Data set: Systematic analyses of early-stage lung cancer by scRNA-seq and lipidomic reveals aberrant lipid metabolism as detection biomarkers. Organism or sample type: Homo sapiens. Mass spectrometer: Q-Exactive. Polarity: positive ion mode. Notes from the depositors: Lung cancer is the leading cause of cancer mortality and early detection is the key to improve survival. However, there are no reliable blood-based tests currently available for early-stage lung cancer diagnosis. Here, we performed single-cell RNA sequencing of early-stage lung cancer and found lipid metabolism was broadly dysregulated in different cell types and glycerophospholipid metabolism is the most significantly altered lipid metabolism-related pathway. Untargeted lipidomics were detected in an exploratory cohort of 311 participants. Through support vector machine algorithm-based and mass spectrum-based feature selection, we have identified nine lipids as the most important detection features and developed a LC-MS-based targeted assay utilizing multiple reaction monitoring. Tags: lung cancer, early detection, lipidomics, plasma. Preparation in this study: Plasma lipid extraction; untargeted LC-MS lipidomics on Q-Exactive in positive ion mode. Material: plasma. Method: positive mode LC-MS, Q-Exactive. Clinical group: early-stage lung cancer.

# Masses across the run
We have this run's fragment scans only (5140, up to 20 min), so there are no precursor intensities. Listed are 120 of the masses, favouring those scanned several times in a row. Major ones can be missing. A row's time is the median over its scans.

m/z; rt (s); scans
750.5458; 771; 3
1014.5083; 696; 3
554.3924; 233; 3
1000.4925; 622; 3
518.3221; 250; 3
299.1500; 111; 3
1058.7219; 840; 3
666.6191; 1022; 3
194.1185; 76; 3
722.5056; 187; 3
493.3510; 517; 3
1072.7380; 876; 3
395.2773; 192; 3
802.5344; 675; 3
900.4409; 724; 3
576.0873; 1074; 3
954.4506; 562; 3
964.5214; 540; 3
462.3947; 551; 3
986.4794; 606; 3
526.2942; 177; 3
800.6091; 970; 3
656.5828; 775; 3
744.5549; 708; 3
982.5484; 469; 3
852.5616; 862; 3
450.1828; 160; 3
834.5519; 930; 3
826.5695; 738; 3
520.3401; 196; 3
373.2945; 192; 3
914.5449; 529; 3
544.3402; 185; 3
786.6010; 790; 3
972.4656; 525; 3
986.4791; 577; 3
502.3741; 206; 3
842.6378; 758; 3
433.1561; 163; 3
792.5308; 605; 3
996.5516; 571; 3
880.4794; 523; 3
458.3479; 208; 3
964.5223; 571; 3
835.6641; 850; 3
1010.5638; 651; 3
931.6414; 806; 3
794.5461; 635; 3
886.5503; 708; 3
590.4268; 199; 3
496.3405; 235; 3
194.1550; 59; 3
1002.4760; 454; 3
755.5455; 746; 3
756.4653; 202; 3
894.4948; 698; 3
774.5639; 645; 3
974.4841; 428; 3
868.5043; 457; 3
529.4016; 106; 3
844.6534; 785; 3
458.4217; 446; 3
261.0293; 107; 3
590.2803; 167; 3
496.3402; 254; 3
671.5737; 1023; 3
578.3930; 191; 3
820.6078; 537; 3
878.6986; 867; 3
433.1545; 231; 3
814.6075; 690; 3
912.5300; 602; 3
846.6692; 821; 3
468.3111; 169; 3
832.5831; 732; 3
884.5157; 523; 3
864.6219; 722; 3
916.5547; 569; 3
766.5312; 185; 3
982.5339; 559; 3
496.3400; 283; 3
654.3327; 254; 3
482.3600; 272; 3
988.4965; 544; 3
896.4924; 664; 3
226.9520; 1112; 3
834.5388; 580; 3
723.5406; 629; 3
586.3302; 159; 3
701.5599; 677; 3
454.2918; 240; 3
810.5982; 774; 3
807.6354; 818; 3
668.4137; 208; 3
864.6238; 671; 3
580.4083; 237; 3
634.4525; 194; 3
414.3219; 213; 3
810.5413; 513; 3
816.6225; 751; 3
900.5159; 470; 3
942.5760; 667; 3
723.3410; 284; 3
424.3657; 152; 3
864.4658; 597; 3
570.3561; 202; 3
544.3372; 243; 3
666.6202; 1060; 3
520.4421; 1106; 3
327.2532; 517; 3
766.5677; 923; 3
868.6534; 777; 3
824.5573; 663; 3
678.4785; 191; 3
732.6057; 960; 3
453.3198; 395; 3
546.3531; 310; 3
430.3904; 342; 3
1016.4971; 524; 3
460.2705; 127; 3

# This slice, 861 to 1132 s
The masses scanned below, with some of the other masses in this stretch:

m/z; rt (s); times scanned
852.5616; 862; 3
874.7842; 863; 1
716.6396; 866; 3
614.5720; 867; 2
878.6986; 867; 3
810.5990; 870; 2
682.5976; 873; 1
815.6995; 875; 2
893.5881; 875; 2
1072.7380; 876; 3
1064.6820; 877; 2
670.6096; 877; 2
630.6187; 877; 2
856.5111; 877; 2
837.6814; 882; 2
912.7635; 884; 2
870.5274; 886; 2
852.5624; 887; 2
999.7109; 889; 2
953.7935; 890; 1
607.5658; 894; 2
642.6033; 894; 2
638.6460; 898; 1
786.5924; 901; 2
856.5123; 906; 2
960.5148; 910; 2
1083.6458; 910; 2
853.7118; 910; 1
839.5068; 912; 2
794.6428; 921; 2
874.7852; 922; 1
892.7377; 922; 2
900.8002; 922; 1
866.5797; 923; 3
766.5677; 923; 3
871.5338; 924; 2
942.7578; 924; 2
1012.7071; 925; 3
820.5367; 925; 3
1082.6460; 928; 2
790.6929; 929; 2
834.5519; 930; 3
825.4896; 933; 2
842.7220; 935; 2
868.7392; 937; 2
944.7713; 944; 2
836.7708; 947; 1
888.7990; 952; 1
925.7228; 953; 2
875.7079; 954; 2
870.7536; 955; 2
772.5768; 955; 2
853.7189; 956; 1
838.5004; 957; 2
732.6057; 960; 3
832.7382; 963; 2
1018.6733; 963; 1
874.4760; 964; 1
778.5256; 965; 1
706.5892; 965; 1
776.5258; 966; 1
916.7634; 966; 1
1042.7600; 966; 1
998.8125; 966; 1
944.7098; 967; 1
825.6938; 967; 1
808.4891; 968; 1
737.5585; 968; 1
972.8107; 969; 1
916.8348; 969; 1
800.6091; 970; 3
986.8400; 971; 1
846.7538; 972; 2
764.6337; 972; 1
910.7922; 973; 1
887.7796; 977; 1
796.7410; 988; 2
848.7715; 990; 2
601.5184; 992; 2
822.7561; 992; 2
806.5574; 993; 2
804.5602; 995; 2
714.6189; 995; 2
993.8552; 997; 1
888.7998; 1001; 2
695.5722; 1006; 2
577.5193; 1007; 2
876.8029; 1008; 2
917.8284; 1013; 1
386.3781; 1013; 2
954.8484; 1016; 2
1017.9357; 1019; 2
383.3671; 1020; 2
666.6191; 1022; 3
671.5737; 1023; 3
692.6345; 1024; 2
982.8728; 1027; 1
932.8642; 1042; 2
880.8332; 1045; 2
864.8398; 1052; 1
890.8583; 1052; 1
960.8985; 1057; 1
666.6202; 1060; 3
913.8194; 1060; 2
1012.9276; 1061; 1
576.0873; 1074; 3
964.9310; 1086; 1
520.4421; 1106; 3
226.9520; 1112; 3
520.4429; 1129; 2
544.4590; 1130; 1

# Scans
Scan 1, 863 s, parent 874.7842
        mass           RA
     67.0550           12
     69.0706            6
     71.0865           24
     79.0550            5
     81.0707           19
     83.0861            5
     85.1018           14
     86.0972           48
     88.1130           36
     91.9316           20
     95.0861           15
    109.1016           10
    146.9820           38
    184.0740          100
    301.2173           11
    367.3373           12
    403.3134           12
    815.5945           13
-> Fragments with one fitting formula: 109.1016 C8H13+, 95.0861 C7H11+, 88.1130 C5H14N+, 86.0972 C5H12N+, 85.1018 C6H13+, 81.0707 C6H9+, 79.0550 C6H7+, 71.0865 C5H11+, 69.0706 C5H9+, 67.0550 C5H7+.

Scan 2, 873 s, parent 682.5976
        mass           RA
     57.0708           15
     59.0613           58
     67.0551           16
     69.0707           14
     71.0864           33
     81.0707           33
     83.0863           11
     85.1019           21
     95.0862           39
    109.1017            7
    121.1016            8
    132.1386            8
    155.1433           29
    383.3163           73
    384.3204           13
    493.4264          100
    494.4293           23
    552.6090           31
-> Ion formula C41H80NO6+; adduct and structure open. (p = 0.99). Class: Glycerolipids.
Annotated peaks:
  552.6090 = C37H78NO+ (loss of C4H2O5)
  493.4264 = C31H57O4+ (loss of C10H23NO2)
  383.3163 = C23H43O4+
  155.1433 = C10H19O+
  121.1016 = C9H13+
  109.1017 = C8H13+
  95.0862 = C7H11+
  85.1019 = C6H13+
  83.0863 = C6H11+
  81.0707 = C6H9+
  71.0864 = C5H11+
  69.0707 = C5H9+
  67.0551 = C5H7+
  57.0708 = C4H9+

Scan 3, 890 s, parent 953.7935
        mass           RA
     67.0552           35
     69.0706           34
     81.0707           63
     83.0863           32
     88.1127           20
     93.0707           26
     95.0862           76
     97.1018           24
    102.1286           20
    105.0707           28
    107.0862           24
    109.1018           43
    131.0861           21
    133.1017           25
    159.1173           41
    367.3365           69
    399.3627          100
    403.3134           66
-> Ion formula C59H105N2O7+; adduct and structure open. Another ion of the same compound would help confirm this. (p = 0.92).
Annotated peaks:
  403.3134 = C28H39N2+
  159.1173 = C12H15+
  133.1017 = C10H13+
  131.0861 = C10H11+
  109.1018 = C8H13+
  107.0862 = C8H11+
  105.0707 = C8H9+
  102.1286 = C6H16N+
  97.1018 = C7H13+
  95.0862 = C7H11+
  93.0707 = C7H9+
  88.1127 = C5H14N+
  83.0863 = C6H11+
  81.0707 = C6H9+
  69.0706 = C5H9+
  67.0552 = C5H7+

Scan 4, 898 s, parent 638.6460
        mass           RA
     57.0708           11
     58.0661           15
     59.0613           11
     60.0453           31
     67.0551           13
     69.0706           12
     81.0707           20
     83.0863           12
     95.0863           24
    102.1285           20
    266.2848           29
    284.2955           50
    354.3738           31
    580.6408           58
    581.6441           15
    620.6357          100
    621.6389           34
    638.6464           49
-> C41H84NO3+; most likely C41H83NO3 as [M+H]+. No structure assigned. (p = 0.99). Class: Sphingolipids.
Annotated peaks:
  638.6464 = C41H84NO3+ (precursor)
  620.6357 = C41H82NO2+ (loss of H2O)
  580.6408 = C39H82NO+ (loss of C2H2O2)
  354.3738 = C23H48NO+
  284.2955 = C18H38NO+
  266.2848 = C18H36N+
  102.1285 = C6H16N+
  95.0863 = C7H11+
  83.0863 = C6H11+
  81.0707 = C6H9+
  69.0706 = C5H9+
  67.0551 = C5H7+
  60.0453 = C2H6NO+
  58.0661 = C3H8N+
  57.0708 = C4H9+

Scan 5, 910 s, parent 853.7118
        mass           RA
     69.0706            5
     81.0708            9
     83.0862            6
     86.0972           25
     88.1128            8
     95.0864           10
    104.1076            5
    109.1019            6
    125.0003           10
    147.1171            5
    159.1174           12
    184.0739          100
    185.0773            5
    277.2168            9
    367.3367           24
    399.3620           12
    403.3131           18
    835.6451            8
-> Formula only (level 4): ion C50H98N2O6P+; adduct uncertain.
Annotated peaks:
  277.2168 = C18H29O2+
  184.0739 = C5H15NO4P+
  159.1174 = C12H15+
  147.1171 = C11H15+
  125.0003 = C2H6O4P+
  109.1019 = C8H13+
  104.1076 = C5H14NO+
  95.0864 = C7H11+
  88.1128 = C5H14N+
  86.0972 = C5H12N+
  83.0862 = C6H11+
  81.0708 = C6H9+
  69.0706 = C5H9+

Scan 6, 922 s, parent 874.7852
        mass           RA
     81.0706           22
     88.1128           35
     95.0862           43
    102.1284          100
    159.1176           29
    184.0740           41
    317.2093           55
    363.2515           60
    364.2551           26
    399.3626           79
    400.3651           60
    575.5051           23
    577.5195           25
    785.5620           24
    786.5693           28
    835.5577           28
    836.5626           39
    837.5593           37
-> The ion is best explained as C55H104NO6+.
Annotated peaks:
  577.5195 = C37H69O4+
  575.5051 = C37H67O4+
  399.3626 = C28H47O+
  159.1176 = C12H15+
  102.1284 = C6H16N+
  95.0862 = C7H11+
  88.1128 = C5H14N+
  81.0706 = C6H9+

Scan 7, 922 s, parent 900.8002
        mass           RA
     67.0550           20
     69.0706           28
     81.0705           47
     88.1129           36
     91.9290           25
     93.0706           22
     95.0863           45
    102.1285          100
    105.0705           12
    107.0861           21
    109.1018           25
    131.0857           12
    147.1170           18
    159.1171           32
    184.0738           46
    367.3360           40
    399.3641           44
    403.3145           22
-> Fragments with one fitting formula: 131.0857 C10H11+, 109.1018 C8H13+, 107.0861 C8H11+, 105.0705 C8H9+, 102.1285 C6H16N+, 95.0863 C7H11+, 93.0706 C7H9+, 88.1129 C5H14N+, 81.0705 C6H9+, 69.0706 C5H9+, 67.0550 C5H7+.

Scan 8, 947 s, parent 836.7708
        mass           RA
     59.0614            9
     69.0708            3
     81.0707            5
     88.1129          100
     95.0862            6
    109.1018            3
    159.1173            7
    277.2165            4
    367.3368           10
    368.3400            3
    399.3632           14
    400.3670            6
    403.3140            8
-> Ion formula C52H102NO6+; adduct and structure open. (p = 0.93). Class: Glycerolipids.
Annotated peaks:
  399.3632 = C28H47O+
  367.3368 = C27H43+
  159.1173 = C12H15+
  95.0862 = C7H11+
  81.0707 = C6H9+

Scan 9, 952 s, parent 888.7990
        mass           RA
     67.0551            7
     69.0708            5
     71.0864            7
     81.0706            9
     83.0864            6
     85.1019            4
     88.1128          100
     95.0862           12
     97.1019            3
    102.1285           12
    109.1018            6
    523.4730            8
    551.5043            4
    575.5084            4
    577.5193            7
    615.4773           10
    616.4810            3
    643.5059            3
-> Tentative composition C56H106NO6+. (p = 0.68).
Annotated peaks:
  577.5193 = C37H69O4+
  523.4730 = C33H63O4+
  109.1018 = C8H13+
  95.0862 = C7H11+
  83.0864 = C6H11+
  81.0706 = C6H9+
  71.0864 = C5H11+
  69.0708 = C5H9+
  67.0551 = C5H7+

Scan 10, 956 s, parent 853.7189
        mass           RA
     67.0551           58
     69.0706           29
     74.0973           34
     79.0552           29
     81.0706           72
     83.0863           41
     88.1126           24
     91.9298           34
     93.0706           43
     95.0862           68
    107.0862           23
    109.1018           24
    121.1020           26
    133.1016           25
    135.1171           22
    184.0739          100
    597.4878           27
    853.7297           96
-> Level 4: C50H98N2O6P+.
Annotated peaks:
  853.7297 = C50H98N2O6P+ (precursor)
  184.0739 = C5H15NO4P+
  135.1171 = C10H15+
  133.1016 = C10H13+
  121.1020 = C9H13+
  109.1018 = C8H13+
  107.0862 = C8H11+
  95.0862 = C7H11+
  93.0706 = C7H9+
  88.1126 = C5H14N+
  83.0863 = C6H11+
  81.0706 = C6H9+
  79.0552 = C6H7+
  74.0973 = C4H12N+
  69.0706 = C5H9+
  67.0551 = C5H7+

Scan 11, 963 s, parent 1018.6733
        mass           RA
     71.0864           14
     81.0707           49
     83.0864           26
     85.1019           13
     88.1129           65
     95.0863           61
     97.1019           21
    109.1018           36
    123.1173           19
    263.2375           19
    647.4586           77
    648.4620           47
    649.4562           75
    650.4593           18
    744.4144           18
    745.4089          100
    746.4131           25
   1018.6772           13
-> Fragments with one fitting formula: 123.1173 C9H15+, 109.1018 C8H13+, 97.1019 C7H13+, 95.0863 C7H11+, 88.1129 C5H14N+, 85.1019 C6H13+, 83.0864 C6H11+, 81.0707 C6H9+, 71.0864 C5H11+.

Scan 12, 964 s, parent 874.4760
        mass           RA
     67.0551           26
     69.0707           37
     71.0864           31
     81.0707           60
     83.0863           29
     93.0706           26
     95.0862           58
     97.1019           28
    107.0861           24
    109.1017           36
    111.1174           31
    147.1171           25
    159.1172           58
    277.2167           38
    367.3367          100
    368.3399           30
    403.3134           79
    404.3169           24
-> Fragments with one fitting formula: 159.1172 C12H15+, 111.1174 C8H15+, 109.1017 C8H13+, 107.0861 C8H11+, 97.1019 C7H13+, 95.0862 C7H11+, 93.0706 C7H9+, 83.0863 C6H11+, 81.0707 C6H9+, 71.0864 C5H11+, 69.0707 C5H9+, 67.0551 C5H7+.

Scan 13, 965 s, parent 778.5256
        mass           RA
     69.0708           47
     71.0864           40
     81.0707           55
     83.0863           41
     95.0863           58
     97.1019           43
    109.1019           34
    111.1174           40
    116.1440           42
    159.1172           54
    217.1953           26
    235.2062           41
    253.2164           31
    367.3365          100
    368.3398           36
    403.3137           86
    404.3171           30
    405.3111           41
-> Fragments with one fitting formula: 116.1440 C7H18N+, 111.1174 C8H15+, 109.1019 C8H13+, 97.1019 C7H13+, 95.0863 C7H11+, 83.0863 C6H11+, 81.0707 C6H9+, 71.0864 C5H11+, 69.0708 C5H9+.

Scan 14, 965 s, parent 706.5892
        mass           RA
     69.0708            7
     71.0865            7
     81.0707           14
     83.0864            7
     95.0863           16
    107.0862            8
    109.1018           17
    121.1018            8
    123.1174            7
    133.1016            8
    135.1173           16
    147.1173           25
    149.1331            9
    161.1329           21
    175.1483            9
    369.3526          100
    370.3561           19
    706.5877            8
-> Fragments with one fitting formula: 161.1329 C12H17+, 149.1331 C11H17+, 147.1173 C11H15+, 135.1173 C10H15+, 133.1016 C10H13+, 123.1174 C9H15+, 121.1018 C9H13+, 109.1018 C8H13+, 107.0862 C8H11+, 95.0863 C7H11+, 83.0864 C6H11+, 81.0707 C6H9+, 71.0865 C5H11+, 69.0708 C5H9+.

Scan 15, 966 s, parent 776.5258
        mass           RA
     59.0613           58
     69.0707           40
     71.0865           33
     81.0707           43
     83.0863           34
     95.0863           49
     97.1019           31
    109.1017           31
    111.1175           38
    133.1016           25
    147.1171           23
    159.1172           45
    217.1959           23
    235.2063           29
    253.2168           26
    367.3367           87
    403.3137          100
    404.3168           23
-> Fragments with one fitting formula: 159.1172 C12H15+, 133.1016 C10H13+, 111.1175 C8H15+, 109.1017 C8H13+, 97.1019 C7H13+, 95.0863 C7H11+, 83.0863 C6H11+, 81.0707 C6H9+, 71.0865 C5H11+, 69.0707 C5H9+, 59.0613 C2H7N2+.

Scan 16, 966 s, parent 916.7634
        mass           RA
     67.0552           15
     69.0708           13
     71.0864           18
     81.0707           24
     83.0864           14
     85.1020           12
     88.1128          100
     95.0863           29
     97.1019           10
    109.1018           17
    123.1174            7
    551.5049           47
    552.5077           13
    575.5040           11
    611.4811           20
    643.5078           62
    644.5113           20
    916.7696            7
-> Fragments with one fitting formula: 123.1174 C9H15+, 109.1018 C8H13+, 97.1019 C7H13+, 95.0863 C7H11+, 88.1128 C5H14N+, 85.1020 C6H13+, 83.0864 C6H11+, 81.0707 C6H9+, 71.0864 C5H11+, 69.0708 C5H9+, 67.0552 C5H7+.

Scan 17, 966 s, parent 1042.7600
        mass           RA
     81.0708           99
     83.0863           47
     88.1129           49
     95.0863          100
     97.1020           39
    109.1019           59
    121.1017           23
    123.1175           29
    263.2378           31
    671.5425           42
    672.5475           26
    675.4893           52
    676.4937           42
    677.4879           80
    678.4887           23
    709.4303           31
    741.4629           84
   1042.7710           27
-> Fragments with one fitting formula: 123.1175 C9H15+, 121.1017 C9H13+, 109.1019 C8H13+, 97.1020 C7H13+, 95.0863 C7H11+, 88.1129 C5H14N+, 83.0863 C6H11+, 81.0708 C6H9+.

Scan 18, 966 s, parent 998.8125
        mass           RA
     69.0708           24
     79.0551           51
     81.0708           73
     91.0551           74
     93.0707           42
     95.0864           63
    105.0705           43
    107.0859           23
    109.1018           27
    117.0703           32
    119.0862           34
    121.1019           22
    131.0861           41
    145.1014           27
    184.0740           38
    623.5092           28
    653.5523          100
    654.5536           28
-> Level 4: C65H108NO6+.
Annotated peaks:
  653.5523 = C43H73O4+
  623.5092 = C41H67O4+
  145.1014 = C11H13+
  131.0861 = C10H11+
  121.1019 = C9H13+
  119.0862 = C9H11+
  117.0703 = C9H9+
  109.1018 = C8H13+
  107.0859 = C8H11+
  105.0705 = C8H9+
  95.0864 = C7H11+
  93.0707 = C7H9+
  91.0551 = C7H7+
  81.0708 = C6H9+
  79.0551 = C6H7+
  69.0708 = C5H9+

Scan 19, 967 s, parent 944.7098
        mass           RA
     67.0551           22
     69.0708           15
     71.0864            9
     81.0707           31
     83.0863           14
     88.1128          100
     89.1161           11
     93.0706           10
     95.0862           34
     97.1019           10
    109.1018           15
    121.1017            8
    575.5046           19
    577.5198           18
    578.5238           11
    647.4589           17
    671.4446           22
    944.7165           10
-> Fragments with one fitting formula: 121.1017 C9H13+, 109.1018 C8H13+, 97.1019 C7H13+, 95.0862 C7H11+, 93.0706 C7H9+, 88.1128 C5H14N+, 83.0863 C6H11+, 81.0707 C6H9+, 71.0864 C5H11+, 69.0708 C5H9+, 67.0551 C5H7+.

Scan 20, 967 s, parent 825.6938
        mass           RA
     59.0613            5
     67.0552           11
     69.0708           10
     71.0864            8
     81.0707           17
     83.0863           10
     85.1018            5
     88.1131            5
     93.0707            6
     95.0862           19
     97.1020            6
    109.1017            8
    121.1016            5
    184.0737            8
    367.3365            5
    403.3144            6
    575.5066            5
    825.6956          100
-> Fragments with one fitting formula: 121.1016 C9H13+, 109.1017 C8H13+, 97.1020 C7H13+, 95.0862 C7H11+, 93.0707 C7H9+, 88.1131 C5H14N+, 85.1018 C6H13+, 83.0863 C6H11+, 81.0707 C6H9+, 71.0864 C5H11+, 69.0708 C5H9+, 67.0552 C5H7+, 59.0613 C2H7N2+.

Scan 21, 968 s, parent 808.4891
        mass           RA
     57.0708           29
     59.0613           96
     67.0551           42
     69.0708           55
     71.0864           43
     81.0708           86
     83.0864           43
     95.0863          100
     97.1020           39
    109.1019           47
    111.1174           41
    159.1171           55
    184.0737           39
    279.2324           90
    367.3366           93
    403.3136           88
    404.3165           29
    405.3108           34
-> Fragments with one fitting formula: 111.1174 C8H15+, 109.1019 C8H13+, 97.1020 C7H13+, 95.0863 C7H11+, 83.0864 C6H11+, 81.0708 C6H9+, 71.0864 C5H11+, 69.0708 C5H9+, 67.0551 C5H7+, 59.0613 C2H7N2+, 57.0708 C4H9+.

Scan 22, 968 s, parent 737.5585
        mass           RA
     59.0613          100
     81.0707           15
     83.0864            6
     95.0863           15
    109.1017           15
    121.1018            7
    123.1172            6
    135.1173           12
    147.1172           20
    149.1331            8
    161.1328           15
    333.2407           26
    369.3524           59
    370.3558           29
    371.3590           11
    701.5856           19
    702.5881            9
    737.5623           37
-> Precursor loses HCl to 701.5856. Fragments with one fitting formula: 149.1331 C11H17+, 147.1172 C11H15+, 135.1173 C10H15+, 123.1172 C9H15+, 121.1018 C9H13+, 109.1017 C8H13+, 95.0863 C7H11+, 83.0864 C6H11+, 81.0707 C6H9+, 59.0613 C2H7N2+.

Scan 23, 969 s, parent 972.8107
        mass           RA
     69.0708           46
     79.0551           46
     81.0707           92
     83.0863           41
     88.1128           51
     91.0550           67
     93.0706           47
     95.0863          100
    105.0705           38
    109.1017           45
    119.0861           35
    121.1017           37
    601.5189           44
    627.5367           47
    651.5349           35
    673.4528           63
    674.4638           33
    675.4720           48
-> Fragments with one fitting formula: 121.1017 C9H13+, 119.0861 C9H11+, 109.1017 C8H13+, 105.0705 C8H9+, 95.0863 C7H11+, 93.0706 C7H9+, 91.0550 C7H7+, 88.1128 C5H14N+, 83.0863 C6H11+, 81.0707 C6H9+, 79.0551 C6H7+, 69.0708 C5H9+. Often a marker: 91.0550 (benzyl or tropylium); isomers are possible.

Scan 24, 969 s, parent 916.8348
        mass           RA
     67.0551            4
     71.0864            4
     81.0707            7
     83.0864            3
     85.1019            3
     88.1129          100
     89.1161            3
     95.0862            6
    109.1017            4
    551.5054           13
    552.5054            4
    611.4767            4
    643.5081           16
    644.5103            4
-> Fragments with one fitting formula: 95.0862 C7H11+, 88.1129 C5H14N+, 81.0707 C6H9+.

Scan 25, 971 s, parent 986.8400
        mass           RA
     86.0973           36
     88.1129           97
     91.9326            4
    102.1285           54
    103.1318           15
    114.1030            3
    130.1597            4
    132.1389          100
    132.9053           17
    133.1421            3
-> Tentative composition C59H113NNaO8+. Another ion of the same compound would help confirm this. (p = 0.51).
Annotated peaks:
  132.1389 = C7H18NO+
  102.1285 = C6H16N+
  88.1129 = C5H14N+
  86.0973 = C5H12N+

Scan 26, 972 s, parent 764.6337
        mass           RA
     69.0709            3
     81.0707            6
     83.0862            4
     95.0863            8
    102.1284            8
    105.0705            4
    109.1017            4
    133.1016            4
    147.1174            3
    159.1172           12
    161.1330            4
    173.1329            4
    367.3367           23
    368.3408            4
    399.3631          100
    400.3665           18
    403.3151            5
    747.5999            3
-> Fragments with one fitting formula: 159.1172 C12H15+, 102.1284 C6H16N+, 95.0863 C7H11+, 81.0707 C6H9+.

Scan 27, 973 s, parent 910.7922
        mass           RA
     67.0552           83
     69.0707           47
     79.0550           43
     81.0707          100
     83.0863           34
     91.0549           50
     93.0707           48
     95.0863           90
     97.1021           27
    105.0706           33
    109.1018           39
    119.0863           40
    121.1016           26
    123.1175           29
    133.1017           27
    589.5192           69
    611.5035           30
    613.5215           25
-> C58H104NO6+; most likely C58H100O6 as [M+NH4]+. No structure assigned. (p = 0.94). Class: Glycerolipids.
Annotated peaks:
  613.5215 = C40H69O4+
  611.5035 = C40H67O4+
  589.5192 = C38H69O4+
  133.1017 = C10H13+
  123.1175 = C9H15+
  121.1016 = C9H13+
  119.0863 = C9H11+
  109.1018 = C8H13+
  105.0706 = C8H9+
  97.1021 = C7H13+
  95.0863 = C7H11+
  93.0707 = C7H9+
  91.0549 = C7H7+
  83.0863 = C6H11+
  81.0707 = C6H9+
  79.0550 = C6H7+
  69.0707 = C5H9+
  67.0552 = C5H7+

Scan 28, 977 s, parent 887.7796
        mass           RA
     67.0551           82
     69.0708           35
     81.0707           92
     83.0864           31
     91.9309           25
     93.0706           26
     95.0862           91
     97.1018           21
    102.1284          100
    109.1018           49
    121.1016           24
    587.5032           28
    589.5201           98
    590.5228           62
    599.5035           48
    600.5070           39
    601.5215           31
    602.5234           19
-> Ion formula C55H103N2O6+; adduct and structure open. Another ion of the same compound would help confirm this. (p = 0.95).
Annotated peaks:
  121.1016 = C9H13+
  109.1018 = C8H13+
  102.1284 = C6H16N+
  97.1018 = C7H13+
  95.0862 = C7H11+
  93.0706 = C7H9+
  83.0864 = C6H11+
  81.0707 = C6H9+
  69.0708 = C5H9+
  67.0551 = C5H7+

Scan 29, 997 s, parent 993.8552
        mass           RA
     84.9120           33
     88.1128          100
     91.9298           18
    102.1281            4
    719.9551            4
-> Ion formula C63H113N2O6+; adduct and structure open. Another ion of the same compound would help confirm this. (p = 0.95).
Annotated peaks:
  88.1128 = C5H14N+

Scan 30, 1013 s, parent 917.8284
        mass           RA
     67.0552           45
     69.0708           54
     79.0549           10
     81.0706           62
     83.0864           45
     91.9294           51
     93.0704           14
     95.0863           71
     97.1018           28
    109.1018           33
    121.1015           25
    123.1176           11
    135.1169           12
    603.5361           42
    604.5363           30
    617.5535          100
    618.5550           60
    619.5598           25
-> Ion formula C57H109N2O6+; adduct and structure open. Another ion of the same compound would help confirm this. (p = 0.97).
Annotated peaks:
  604.5363 = C38H70NO4+
  135.1169 = C10H15+
  123.1176 = C9H15+
  121.1015 = C9H13+
  109.1018 = C8H13+
  97.1018 = C7H13+
  95.0863 = C7H11+
  93.0704 = C7H9+
  83.0864 = C6H11+
  81.0706 = C6H9+
  79.0549 = C6H7+
  69.0708 = C5H9+
  67.0552 = C5H7+

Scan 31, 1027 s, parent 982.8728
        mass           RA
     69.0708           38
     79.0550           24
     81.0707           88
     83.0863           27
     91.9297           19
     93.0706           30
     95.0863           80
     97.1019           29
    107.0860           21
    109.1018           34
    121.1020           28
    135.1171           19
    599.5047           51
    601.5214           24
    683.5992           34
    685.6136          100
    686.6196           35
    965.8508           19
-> C63H116NO6+; most likely C63H112O6 as [M+NH4]+. No structure assigned. (p = 0.98). Class: Glycerolipids.
Annotated peaks:
  685.6136 = C45H81O4+
  683.5992 = C45H79O4+
  601.5214 = C39H69O4+
  599.5047 = C39H67O4+
  135.1171 = C10H15+
  121.1020 = C9H13+
  109.1018 = C8H13+
  107.0860 = C8H11+
  97.1019 = C7H13+
  95.0863 = C7H11+
  93.0706 = C7H9+
  83.0863 = C6H11+
  81.0707 = C6H9+
  79.0550 = C6H7+
  69.0708 = C5H9+

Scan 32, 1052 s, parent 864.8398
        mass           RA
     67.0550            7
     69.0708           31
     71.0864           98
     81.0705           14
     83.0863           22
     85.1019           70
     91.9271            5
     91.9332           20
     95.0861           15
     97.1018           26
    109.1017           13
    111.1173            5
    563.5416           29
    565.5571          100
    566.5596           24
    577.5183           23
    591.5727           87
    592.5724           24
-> Ion formula C55H110NO5+; adduct and structure open. (p = 0.99). Class: Glycerolipids.
Annotated peaks:
  592.5724 = C38H74NO3+
  591.5727 = C39H75O3+
  565.5571 = C37H73O3+
  563.5416 = C37H71O3+
  111.1173 = C8H15+
  109.1017 = C8H13+
  97.1018 = C7H13+
  95.0861 = C7H11+
  85.1019 = C6H13+
  83.0863 = C6H11+
  81.0705 = C6H9+
  71.0864 = C5H11+
  69.0708 = C5H9+
  67.0550 = C5H7+

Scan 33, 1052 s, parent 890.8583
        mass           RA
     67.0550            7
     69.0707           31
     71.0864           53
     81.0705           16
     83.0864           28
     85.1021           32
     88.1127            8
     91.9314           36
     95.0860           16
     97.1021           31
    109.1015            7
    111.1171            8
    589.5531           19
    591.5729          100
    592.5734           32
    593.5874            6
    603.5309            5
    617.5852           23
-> Tentative composition C57H112NO5+.
Annotated peaks:
  593.5874 = C39H77O3+
  591.5729 = C39H75O3+
  111.1171 = C8H15+
  109.1015 = C8H13+
  97.1021 = C7H13+
  95.0860 = C7H11+
  85.1021 = C6H13+
  83.0864 = C6H11+
  81.0705 = C6H9+
  71.0864 = C5H11+
  69.0707 = C5H9+
  67.0550 = C5H7+

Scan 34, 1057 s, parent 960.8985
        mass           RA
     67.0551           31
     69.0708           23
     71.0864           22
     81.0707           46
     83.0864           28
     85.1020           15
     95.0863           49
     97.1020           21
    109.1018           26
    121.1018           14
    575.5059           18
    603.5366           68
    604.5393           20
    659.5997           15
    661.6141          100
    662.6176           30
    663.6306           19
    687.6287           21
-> triacylglycerol; TG 58:2; C61H114O6; [M+NH4]+.
Annotated peaks:
  687.6287 = C45H83O4+
  663.6306 = C43H83O4+
  661.6141 = C43H81O4+
  659.5997 = C43H79O4+
  603.5366 = C39H71O4+
  575.5059 = C37H67O4+
  121.1018 = C9H13+
  109.1018 = C8H13+
  97.1020 = C7H13+
  95.0863 = C7H11+
  85.1020 = C6H13+
  83.0864 = C6H11+
  81.0707 = C6H9+
  71.0864 = C5H11+
  69.0708 = C5H9+
  67.0551 = C5H7+

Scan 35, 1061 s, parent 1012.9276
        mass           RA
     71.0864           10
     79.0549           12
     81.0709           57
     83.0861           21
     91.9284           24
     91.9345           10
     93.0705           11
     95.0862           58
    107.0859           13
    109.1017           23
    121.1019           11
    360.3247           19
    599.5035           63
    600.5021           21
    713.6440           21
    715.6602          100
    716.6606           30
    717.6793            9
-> Ion formula C65H122NO6+; adduct and structure open. (p = 0.99). Class: Glycerolipids.
Annotated peaks:
  717.6793 = C47H89O4+
  715.6602 = C47H87O4+
  713.6440 = C47H85O4+
  600.5021 = C38H66NO4+
  599.5035 = C39H67O4+
  121.1019 = C9H13+
  109.1017 = C8H13+
  107.0859 = C8H11+
  95.0862 = C7H11+
  93.0705 = C7H9+
  83.0861 = C6H11+
  81.0709 = C6H9+
  79.0549 = C6H7+
  71.0864 = C5H11+

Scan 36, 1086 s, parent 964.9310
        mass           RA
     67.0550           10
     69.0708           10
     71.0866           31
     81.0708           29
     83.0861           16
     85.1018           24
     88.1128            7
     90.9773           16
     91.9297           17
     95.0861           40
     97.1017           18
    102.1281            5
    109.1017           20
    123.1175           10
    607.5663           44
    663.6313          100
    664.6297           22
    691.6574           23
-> Ion formula C61H122NO6+; adduct and structure open. (p = 0.99). Class: Glycerolipids.
Annotated peaks:
  664.6297 = C42H82NO4+
  663.6313 = C43H83O4+
  607.5663 = C39H75O4+
  123.1175 = C9H15+
  109.1017 = C8H13+
  97.1017 = C7H13+
  95.0861 = C7H11+
  85.1018 = C6H13+
  83.0861 = C6H11+
  81.0708 = C6H9+
  71.0866 = C5H11+
  69.0708 = C5H9+
  67.0550 = C5H7+

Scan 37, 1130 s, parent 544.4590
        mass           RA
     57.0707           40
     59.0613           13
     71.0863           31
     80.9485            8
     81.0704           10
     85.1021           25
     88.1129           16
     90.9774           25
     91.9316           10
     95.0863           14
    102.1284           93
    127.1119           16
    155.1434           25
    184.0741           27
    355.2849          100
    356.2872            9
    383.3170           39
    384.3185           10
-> Ion formula C31H62NO6+; adduct and structure open. (p = 1.00). Class: Glycerolipids.
Annotated peaks:
  383.3170 = C23H43O4+ (loss of C8H19NO2)
  355.2849 = C21H39O4+ (loss of C10H23NO2)
  155.1434 = C10H19O+
  127.1119 = C8H15O+
  95.0863 = C7H11+
  85.1021 = C6H13+
  81.0704 = C6H9+
  71.0863 = C5H11+
  57.0707 = C4H9+

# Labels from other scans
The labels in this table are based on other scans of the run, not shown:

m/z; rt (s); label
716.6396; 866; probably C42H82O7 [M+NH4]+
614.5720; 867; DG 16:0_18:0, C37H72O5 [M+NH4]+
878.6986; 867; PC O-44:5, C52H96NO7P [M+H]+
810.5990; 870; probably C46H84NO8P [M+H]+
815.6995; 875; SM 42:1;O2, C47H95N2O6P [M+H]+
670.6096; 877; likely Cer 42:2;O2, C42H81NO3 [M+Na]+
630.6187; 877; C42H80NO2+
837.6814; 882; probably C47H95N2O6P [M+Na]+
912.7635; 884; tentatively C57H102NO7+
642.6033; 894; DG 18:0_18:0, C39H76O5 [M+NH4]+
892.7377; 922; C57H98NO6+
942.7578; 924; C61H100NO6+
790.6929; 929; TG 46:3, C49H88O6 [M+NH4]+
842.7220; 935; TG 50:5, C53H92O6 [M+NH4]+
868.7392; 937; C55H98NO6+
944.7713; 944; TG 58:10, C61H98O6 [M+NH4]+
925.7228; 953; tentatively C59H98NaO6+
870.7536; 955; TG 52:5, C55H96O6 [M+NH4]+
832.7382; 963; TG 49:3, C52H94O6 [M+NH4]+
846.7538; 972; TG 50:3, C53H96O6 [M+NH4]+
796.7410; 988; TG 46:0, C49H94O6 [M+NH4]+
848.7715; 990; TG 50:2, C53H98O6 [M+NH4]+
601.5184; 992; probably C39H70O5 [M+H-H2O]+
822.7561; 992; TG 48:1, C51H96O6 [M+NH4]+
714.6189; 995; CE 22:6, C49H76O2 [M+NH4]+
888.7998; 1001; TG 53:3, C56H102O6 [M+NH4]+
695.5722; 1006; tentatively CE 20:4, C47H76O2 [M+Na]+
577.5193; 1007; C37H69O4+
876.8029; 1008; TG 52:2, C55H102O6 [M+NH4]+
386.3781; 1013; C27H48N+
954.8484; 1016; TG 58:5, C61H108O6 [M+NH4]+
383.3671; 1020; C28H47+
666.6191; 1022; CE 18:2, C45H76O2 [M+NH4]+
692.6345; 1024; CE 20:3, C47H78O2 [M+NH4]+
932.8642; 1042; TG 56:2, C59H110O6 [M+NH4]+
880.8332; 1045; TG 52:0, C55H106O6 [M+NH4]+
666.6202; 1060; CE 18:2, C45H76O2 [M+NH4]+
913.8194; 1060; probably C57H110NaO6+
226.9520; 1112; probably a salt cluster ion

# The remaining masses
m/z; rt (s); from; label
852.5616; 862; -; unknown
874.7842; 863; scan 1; unknown
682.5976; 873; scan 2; C41H80NO6+
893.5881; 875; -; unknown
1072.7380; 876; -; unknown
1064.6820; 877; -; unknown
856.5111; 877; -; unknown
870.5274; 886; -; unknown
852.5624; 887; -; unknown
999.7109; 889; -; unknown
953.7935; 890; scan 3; probably C59H105N2O7+
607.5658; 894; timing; probably [M+H-H2O]+ of the molecule that gives 642.6033 (DG 18:0_18:0)
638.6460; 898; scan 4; probably C41H83NO3 [M+H]+
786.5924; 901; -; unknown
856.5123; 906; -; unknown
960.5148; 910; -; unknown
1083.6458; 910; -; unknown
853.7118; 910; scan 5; C50H98N2O6P+
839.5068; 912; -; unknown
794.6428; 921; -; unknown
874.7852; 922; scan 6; C55H104NO6+
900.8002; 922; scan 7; unknown
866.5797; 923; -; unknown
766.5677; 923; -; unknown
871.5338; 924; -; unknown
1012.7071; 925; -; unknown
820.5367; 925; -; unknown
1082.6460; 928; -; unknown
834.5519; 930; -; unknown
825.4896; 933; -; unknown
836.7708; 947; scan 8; C52H102NO6+
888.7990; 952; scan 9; tentatively C56H106NO6+
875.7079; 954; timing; probably [M+Na]+ of the molecule that gives 870.7536 (TG 52:5)
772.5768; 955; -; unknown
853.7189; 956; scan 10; C50H98N2O6P+
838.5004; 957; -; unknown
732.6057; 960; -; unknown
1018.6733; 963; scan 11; unknown
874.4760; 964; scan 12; unknown
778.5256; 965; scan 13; unknown
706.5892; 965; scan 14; unknown
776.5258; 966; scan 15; unknown
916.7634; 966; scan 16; unknown
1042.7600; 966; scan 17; unknown
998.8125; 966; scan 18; C65H108NO6+
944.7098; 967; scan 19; unknown
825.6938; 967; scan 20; unknown
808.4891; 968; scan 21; unknown
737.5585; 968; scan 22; unknown
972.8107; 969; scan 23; unknown
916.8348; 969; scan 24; unknown
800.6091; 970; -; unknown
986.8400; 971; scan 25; tentatively C59H113NNaO8+
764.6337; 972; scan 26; unknown
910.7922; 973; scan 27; probably C58H100O6 [M+NH4]+
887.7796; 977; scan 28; probably C55H103N2O6+
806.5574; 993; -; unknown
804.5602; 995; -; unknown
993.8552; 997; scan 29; probably C63H113N2O6+
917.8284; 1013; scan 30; probably C57H109N2O6+
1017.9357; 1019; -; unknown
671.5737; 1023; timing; probably [M+Na]+ of the molecule that gives 666.6191 (CE 18:2)
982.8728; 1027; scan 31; probably C63H112O6 [M+NH4]+
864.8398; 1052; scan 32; C55H110NO5+
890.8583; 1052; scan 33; tentatively C57H112NO5+
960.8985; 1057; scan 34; TG 58:2, C61H114O6 [M+NH4]+
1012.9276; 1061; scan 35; C65H122NO6+
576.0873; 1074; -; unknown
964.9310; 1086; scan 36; C61H122NO6+
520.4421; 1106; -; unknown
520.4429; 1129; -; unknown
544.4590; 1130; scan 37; C31H62NO6+

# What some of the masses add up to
- At 894 s, 2 masses probably come from one molecule, DG 18:0_18:0 (C39H76O5): 642.6033 [M+NH4]+ and 607.5658 [M+H-H2O]+.
- At 955 s, 2 masses probably come from one molecule, TG 52:5 (C55H96O6): 870.7536 [M+NH4]+ and 875.7079 [M+Na]+.
- At 1022 s, 2 masses probably come from one molecule, CE 18:2 (C45H76O2): 666.6191 [M+NH4]+ and 671.5737 [M+Na]+.